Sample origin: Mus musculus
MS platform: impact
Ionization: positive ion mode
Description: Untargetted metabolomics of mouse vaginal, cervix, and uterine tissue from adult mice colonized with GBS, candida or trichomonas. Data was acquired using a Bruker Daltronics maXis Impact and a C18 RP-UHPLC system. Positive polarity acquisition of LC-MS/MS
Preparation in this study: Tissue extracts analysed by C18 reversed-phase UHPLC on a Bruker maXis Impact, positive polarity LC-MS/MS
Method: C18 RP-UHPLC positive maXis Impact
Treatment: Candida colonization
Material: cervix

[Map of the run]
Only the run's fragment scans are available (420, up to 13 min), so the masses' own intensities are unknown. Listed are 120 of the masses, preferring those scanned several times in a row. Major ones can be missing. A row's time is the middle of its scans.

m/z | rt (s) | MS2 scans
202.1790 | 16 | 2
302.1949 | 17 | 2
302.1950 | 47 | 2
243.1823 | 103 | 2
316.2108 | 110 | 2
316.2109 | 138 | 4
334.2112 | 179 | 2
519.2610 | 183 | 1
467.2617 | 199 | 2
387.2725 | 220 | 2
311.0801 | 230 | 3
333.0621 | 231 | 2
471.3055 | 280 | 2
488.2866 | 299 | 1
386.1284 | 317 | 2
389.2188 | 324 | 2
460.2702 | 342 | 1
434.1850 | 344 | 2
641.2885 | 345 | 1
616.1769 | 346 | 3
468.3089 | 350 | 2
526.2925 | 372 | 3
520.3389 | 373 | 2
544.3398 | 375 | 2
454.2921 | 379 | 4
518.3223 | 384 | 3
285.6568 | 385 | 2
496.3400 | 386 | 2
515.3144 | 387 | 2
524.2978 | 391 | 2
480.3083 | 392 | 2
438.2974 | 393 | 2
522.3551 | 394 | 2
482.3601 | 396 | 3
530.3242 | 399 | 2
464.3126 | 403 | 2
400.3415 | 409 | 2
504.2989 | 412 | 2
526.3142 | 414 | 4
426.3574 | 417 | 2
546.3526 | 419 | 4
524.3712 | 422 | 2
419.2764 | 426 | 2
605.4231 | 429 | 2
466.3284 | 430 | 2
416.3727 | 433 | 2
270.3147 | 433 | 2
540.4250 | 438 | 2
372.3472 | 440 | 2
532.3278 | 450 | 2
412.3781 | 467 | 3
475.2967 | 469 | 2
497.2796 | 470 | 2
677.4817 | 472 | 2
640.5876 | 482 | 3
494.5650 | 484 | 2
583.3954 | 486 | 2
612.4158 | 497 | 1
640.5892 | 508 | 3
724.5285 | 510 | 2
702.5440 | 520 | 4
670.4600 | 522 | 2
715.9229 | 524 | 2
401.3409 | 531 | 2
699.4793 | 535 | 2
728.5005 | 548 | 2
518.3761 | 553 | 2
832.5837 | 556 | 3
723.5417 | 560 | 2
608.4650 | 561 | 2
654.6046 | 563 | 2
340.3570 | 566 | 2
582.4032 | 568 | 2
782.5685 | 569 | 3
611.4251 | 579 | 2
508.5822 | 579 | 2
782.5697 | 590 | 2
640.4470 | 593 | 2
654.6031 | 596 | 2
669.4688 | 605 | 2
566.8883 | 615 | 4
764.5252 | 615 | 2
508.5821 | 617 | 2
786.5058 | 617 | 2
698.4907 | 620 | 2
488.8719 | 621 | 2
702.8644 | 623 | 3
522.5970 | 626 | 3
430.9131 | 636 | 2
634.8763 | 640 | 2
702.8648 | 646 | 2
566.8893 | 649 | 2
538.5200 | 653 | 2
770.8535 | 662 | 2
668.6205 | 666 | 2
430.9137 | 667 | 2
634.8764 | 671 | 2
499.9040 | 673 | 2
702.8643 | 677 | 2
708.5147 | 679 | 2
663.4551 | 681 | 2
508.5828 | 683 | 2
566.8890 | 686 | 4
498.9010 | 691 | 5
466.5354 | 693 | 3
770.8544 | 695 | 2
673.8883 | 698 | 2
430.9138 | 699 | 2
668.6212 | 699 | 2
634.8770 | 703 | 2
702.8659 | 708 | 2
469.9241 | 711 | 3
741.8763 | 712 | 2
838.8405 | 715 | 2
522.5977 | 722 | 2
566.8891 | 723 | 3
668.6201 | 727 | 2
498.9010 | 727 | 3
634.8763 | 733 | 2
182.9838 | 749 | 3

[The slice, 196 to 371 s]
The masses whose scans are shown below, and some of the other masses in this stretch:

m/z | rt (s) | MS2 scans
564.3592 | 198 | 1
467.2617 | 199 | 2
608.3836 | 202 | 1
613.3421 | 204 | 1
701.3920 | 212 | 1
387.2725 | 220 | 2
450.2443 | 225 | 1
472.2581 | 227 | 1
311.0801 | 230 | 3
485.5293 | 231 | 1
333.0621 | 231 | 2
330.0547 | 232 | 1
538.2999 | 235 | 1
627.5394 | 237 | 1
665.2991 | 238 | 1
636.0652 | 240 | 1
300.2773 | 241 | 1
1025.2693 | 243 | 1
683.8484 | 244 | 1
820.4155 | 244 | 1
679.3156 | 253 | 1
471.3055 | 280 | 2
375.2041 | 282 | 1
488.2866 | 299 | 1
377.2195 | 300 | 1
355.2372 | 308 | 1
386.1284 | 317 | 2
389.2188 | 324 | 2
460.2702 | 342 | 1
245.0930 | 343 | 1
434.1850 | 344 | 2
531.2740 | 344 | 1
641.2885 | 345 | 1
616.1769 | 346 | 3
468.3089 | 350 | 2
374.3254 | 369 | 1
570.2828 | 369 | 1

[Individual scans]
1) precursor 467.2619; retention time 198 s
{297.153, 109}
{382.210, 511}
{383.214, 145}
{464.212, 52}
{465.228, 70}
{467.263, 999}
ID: Tentative composition C24H36N4NaO4+. Confidence 0.56.
Chance of each structure for C24H36N4O4 [M+Na]+: CCCNC(=O)N(C)CC1Oc2ncc(C3=CCCC3)cc2C(=O)N(C(C)CO)CC1C 0.07; CC(C)NC(=O)N1CCC(CC(=O)O)C(CCN2CC3CC(C2)c2cccc(=O)n2C3)C1 0.04; other 0.89

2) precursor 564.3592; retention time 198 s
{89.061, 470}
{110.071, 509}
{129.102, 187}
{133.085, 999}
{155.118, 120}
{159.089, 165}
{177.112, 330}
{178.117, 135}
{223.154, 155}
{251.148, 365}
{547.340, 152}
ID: Likely dodecaethylene glycol, OCCOCCOCCOCCOCCOCCOCCOCCOCCOCCOCCOCCO (C24H50O13, [M+NH4]+). Confidence 0.77. Likely class: Organooxygen compounds.
Peaks: m/z 251.148 C11H23O6+; m/z 223.154 C10H23O5+; m/z 177.112 C8H17O4+; m/z 133.085 C6H13O3+
Chance of each structure for C24H50O13 [M+NH4]+: dodecaethylene glycol, OCCOCCOCCOCCOCCOCCOCCOCCOCCOCCOCCOCCO 0.77; other 0.23

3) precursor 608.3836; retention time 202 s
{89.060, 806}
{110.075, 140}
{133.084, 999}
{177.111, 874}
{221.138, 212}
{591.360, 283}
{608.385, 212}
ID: The ion is C26H58NO14+. Confidence 1.00. Likely class: Organooxygen compounds.
Peaks: m/z 608.385 precursor; m/z 591.360 C26H55O14+; m/z 221.138 C10H21O5+; m/z 177.111 C8H17O4+; m/z 89.060 C4H9O2+

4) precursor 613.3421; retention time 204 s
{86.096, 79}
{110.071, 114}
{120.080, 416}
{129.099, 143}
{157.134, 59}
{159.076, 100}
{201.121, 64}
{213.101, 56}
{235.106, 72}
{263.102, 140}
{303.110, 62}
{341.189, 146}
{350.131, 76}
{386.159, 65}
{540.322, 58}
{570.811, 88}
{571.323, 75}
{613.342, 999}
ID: Low-mass fragments fit 157.134 C8H17N2O+, 120.080 C8H10N+, 110.071 C5H8N3+, 86.096 C5H12N+. Often a marker: 120.080 (phenylalanine immonium), 110.071 (histidine immonium), 86.096 (leucine or isoleucine immonium); isomers are possible.

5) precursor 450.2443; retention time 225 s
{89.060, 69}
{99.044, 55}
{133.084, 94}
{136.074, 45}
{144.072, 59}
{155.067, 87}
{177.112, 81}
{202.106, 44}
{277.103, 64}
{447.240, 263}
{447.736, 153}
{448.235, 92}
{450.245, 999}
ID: Low-mass fragments fit 99.044 C5H7O2+, 89.060 C4H9O2+. Often a marker: 89.060 (polyethylene glycol unit); isomers are possible.

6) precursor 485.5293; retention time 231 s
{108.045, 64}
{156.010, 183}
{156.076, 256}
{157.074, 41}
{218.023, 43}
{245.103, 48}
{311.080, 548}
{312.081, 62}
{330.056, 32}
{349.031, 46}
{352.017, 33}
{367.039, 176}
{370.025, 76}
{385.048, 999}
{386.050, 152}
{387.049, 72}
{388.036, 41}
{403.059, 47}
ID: Reads as inorganic or metal-containing ion. This scan alone may not settle the call. Confidence 0.78.

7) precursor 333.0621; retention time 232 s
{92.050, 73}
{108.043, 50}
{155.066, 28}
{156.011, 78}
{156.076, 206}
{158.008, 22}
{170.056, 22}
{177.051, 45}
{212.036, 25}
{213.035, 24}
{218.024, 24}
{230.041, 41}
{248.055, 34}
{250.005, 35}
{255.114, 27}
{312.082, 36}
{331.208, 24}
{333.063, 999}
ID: [M+Na]+ of C12H14N4O4S; probably Sulfadimethoxine, COc1cc(NS(=O)(=O)c2ccc(N)cc2)nc(OC)n1 or a near isomer. Confidence 0.73.
Peaks: m/z 333.063 precursor; m/z 218.024 C9H9NNaO2S+; m/z 213.035 C11H7N3S+•; m/z 170.056 C6H8N3O3+; m/z 156.076 C6H10N3O2+; m/z 156.011 C6H6NO2S+; m/z 108.043 C6H6NO+
Chance of each structure for C12H14N4O4S [M+Na]+: Sulfadimethoxine, COc1cc(NS(=O)(=O)c2ccc(N)cc2)nc(OC)n1 0.35; sulphamoprine, COc1cc(OC)nc(NS(=O)(=O)c2ccc(N)cc2)n1 0.04; other 0.61

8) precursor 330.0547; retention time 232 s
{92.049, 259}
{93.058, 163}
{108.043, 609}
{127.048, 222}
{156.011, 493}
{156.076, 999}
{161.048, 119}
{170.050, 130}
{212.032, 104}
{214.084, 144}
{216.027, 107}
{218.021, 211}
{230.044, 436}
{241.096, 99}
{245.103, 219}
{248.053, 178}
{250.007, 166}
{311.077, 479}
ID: Low-mass fragments fit 156.076 C6H10N3O2+, 92.049 C6H6N+.

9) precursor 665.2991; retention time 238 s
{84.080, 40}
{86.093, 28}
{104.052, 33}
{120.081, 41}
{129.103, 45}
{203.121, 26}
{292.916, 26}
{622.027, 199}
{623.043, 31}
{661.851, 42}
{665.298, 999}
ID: Low-mass fragments fit 129.103 C6H13N2O+, 120.081 C8H10N+, 84.080 C5H10N+. Often a marker: 120.081 (phenylalanine immonium), 84.080 (lysine or pipecolate immonium); isomers are possible.

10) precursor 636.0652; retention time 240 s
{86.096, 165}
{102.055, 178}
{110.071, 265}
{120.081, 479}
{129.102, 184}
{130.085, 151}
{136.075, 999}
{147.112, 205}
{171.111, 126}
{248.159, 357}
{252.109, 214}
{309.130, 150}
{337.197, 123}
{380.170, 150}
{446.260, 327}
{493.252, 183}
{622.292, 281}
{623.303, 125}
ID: Low-mass fragments fit 147.112 C6H15N2O2+, 129.102 C6H13N2O+, 120.081 C8H10N+, 110.071 C5H8N3+, 102.055 C4H8NO2+, 86.096 C5H12N+. Often a marker: 120.081 (phenylalanine immonium), 110.071 (histidine immonium), 86.096 (leucine or isoleucine immonium); isomers are possible.

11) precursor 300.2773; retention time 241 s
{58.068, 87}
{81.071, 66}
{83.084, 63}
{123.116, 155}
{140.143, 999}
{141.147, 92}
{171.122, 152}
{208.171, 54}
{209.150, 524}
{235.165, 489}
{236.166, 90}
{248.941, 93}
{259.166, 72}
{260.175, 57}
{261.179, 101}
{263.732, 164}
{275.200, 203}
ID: Low-mass fragments fit 83.084 C6H11+.

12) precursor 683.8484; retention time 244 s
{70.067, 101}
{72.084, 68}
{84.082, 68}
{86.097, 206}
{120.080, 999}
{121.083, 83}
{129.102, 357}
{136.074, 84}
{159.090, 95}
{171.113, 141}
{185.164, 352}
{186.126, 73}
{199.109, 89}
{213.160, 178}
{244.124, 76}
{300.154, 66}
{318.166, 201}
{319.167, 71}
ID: Low-mass fragments fit 120.080 C8H10N+. Often a marker: 120.080 (phenylalanine immonium); isomers are possible.

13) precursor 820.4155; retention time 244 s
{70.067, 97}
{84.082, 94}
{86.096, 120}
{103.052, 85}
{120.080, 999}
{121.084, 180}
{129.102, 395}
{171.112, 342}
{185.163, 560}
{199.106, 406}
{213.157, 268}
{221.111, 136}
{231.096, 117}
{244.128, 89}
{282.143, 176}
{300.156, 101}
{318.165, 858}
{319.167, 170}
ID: Low-mass fragments fit 129.102 C6H13N2O+, 120.080 C8H10N+, 86.096 C5H12N+. Often a marker: 120.080 (phenylalanine immonium); isomers are possible.

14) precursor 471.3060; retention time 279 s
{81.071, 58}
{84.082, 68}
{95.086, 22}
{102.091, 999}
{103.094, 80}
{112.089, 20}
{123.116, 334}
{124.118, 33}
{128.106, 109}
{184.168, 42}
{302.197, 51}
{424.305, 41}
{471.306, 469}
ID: Likely formula C24H42N2O7 ([M+H]+, ion C24H43N2O7+). Confidence 0.80.
Peaks: m/z 471.306 precursor; m/z 128.106 C7H14NO+; m/z 123.116 C9H15+; m/z 102.091 C5H12NO+

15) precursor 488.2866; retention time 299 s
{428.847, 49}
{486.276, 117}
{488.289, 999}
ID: Tentative composition C28H39N3NaO3+. This scan alone may not settle the call.

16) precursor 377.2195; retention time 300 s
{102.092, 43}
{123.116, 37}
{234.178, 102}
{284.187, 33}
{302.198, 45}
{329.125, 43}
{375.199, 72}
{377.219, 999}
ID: Tentative composition C22H30N2NaO2+. This scan alone may not settle the call.

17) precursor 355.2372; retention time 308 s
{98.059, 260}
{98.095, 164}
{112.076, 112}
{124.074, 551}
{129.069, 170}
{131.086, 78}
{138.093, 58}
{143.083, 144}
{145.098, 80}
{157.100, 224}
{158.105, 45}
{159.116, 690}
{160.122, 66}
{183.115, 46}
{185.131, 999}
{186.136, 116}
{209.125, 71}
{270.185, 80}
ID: Tentative composition C22H31N2O2+. Confidence 0.77.
Peaks: m/z 270.185 C18H24NO+; m/z 185.131 C14H17+; m/z 159.116 C12H15+; m/z 157.100 C12H13+; m/z 131.086 C10H11+; m/z 129.069 C10H9+; m/z 112.076 C6H10NO+; m/z 98.095 C6H12N+; m/z 98.059 C5H8NO+

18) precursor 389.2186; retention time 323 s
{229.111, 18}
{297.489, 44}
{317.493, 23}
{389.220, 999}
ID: Tentative composition C23H30N2NaO2+. This scan alone may not settle the call.

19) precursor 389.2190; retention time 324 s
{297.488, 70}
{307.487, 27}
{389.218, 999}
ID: Tentative composition C23H30N2NaO2+. This scan alone may not settle the call.

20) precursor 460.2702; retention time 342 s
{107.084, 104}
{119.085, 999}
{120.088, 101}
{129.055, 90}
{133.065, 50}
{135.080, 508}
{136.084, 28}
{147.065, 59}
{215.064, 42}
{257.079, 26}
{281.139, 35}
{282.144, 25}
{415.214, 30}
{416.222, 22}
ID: Low-mass fragments fit 135.080 C9H11O+, 119.085 C9H11+. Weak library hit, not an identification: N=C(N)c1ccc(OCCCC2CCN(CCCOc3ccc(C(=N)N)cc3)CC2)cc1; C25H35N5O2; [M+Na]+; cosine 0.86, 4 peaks.

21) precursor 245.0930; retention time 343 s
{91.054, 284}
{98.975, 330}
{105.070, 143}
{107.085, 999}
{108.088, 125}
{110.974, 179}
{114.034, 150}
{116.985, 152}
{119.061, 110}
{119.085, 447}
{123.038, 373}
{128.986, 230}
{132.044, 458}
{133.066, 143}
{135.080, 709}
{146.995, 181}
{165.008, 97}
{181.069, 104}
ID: Low-mass fragments fit 119.085 C9H11+, 119.061 C7H7N2+, 107.085 C8H11+, 105.070 C8H9+, 91.054 C7H7+. Often a marker: 91.054 (benzyl or tropylium); isomers are possible. Tentative formulas, best first: C13H13N2O3+, score 0.13.

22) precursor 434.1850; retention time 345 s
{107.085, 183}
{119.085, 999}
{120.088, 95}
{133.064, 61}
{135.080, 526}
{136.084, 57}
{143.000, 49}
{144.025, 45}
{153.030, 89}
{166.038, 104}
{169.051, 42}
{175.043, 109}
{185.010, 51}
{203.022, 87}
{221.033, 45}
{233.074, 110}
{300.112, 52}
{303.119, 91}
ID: Low-mass fragments fit 119.085 C9H11+, 107.085 C8H11+.

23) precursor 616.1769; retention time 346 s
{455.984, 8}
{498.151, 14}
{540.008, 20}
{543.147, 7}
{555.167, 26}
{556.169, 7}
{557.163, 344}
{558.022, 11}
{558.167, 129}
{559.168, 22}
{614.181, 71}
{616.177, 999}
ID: Tentative formulas, best first: C28H30N3O13+, score 0.12.

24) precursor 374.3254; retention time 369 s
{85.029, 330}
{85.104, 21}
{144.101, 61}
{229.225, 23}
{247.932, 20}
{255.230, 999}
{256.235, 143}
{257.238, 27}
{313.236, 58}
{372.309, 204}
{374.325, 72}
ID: Tentatively bis(2-hydroxyethyl)-methyl-(2-tetradecanoyloxyethyl)azanium, CCCCCCCCCCCCCC(=O)OCC[N+](C)(CCO)CCO or a related isomer (C21H44NO4, [M]+). This scan alone may not settle the call. Confidence 0.53.
Peaks: m/z 374.325 precursor; m/z 255.230 C16H31O2+; m/z 144.101 C7H14NO2+; m/z 85.029 C4H5O2+

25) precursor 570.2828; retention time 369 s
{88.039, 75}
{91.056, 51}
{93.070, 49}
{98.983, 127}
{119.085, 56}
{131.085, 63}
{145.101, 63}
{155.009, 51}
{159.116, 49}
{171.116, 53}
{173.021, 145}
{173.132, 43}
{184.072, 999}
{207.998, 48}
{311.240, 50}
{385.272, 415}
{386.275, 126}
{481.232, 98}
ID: Likely the lipid LPS 22:6 (C28H44NO9P, [M+H]+). Confidence 0.82.
Peaks: m/z 481.232 C25H38O7P+; m/z 184.072 C5H15NO4P+; m/z 173.132 C13H17+; m/z 173.021 C3H10O6P+; m/z 171.116 C13H15+; m/z 159.116 C12H15+; m/z 155.009 C3H8O5P+; m/z 145.101 C11H13+; m/z 131.085 C10H11+; m/z 119.085 C9H11+; m/z 98.983 H4O4P+; m/z 93.070 C7H9+; m/z 88.039 C3H6NO2+

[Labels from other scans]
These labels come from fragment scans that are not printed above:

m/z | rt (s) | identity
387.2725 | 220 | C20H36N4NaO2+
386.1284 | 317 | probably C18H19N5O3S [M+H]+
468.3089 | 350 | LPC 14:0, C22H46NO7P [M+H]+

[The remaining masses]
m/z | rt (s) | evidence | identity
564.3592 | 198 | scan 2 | likely dodecaethylene glycol, C24H50O13 [M+NH4]+, usually a lab contaminant
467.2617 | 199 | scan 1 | tentatively C24H36N4NaO4+
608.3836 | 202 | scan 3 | C26H58NO14+
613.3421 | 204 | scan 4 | no label
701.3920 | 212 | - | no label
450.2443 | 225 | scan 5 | no label
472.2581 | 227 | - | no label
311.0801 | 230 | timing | probably [M+H]+ of the molecule that gives 333.0621 (likely Sulfadimethoxine or an isomer), often an added standard
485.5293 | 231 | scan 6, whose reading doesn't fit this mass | no label
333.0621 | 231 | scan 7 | likely Sulfadimethoxine or an isomer, C12H14N4O4S [M+Na]+, often an added standard
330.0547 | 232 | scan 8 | no label
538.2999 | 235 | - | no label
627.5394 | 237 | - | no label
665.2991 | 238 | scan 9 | no label
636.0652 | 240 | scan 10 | no label
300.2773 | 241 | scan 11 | no label
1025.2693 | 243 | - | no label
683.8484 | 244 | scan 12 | no label
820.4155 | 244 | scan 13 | no label
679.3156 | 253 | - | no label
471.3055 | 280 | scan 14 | probably C24H42N2O7 [M+H]+
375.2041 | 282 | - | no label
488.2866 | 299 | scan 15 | tentatively C28H39N3NaO3+
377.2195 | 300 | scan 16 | tentatively C22H30N2NaO2+
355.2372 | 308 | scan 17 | tentatively C22H31N2O2+
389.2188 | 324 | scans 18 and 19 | tentatively C23H30N2NaO2+
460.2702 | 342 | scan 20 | no label
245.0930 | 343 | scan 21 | no label
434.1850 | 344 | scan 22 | no label
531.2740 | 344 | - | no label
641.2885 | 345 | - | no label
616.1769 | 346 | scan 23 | no label
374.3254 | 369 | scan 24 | tentatively bis(2-hydroxyethyl)-methyl-(2-tetradecanoyloxyethyl)azanium or an isomer, C21H44NO4 [M]+, usually a lab contaminant
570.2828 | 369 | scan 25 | likely LPS 22:6, C28H44NO9P [M+H]+

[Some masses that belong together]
- At 231 s, 2 masses probably come from one molecule, likely Sulfadimethoxine or an isomer (C12H14N4O4S), often an added standard: 333.0621 [M+Na]+ and 311.0801 [M+H]+.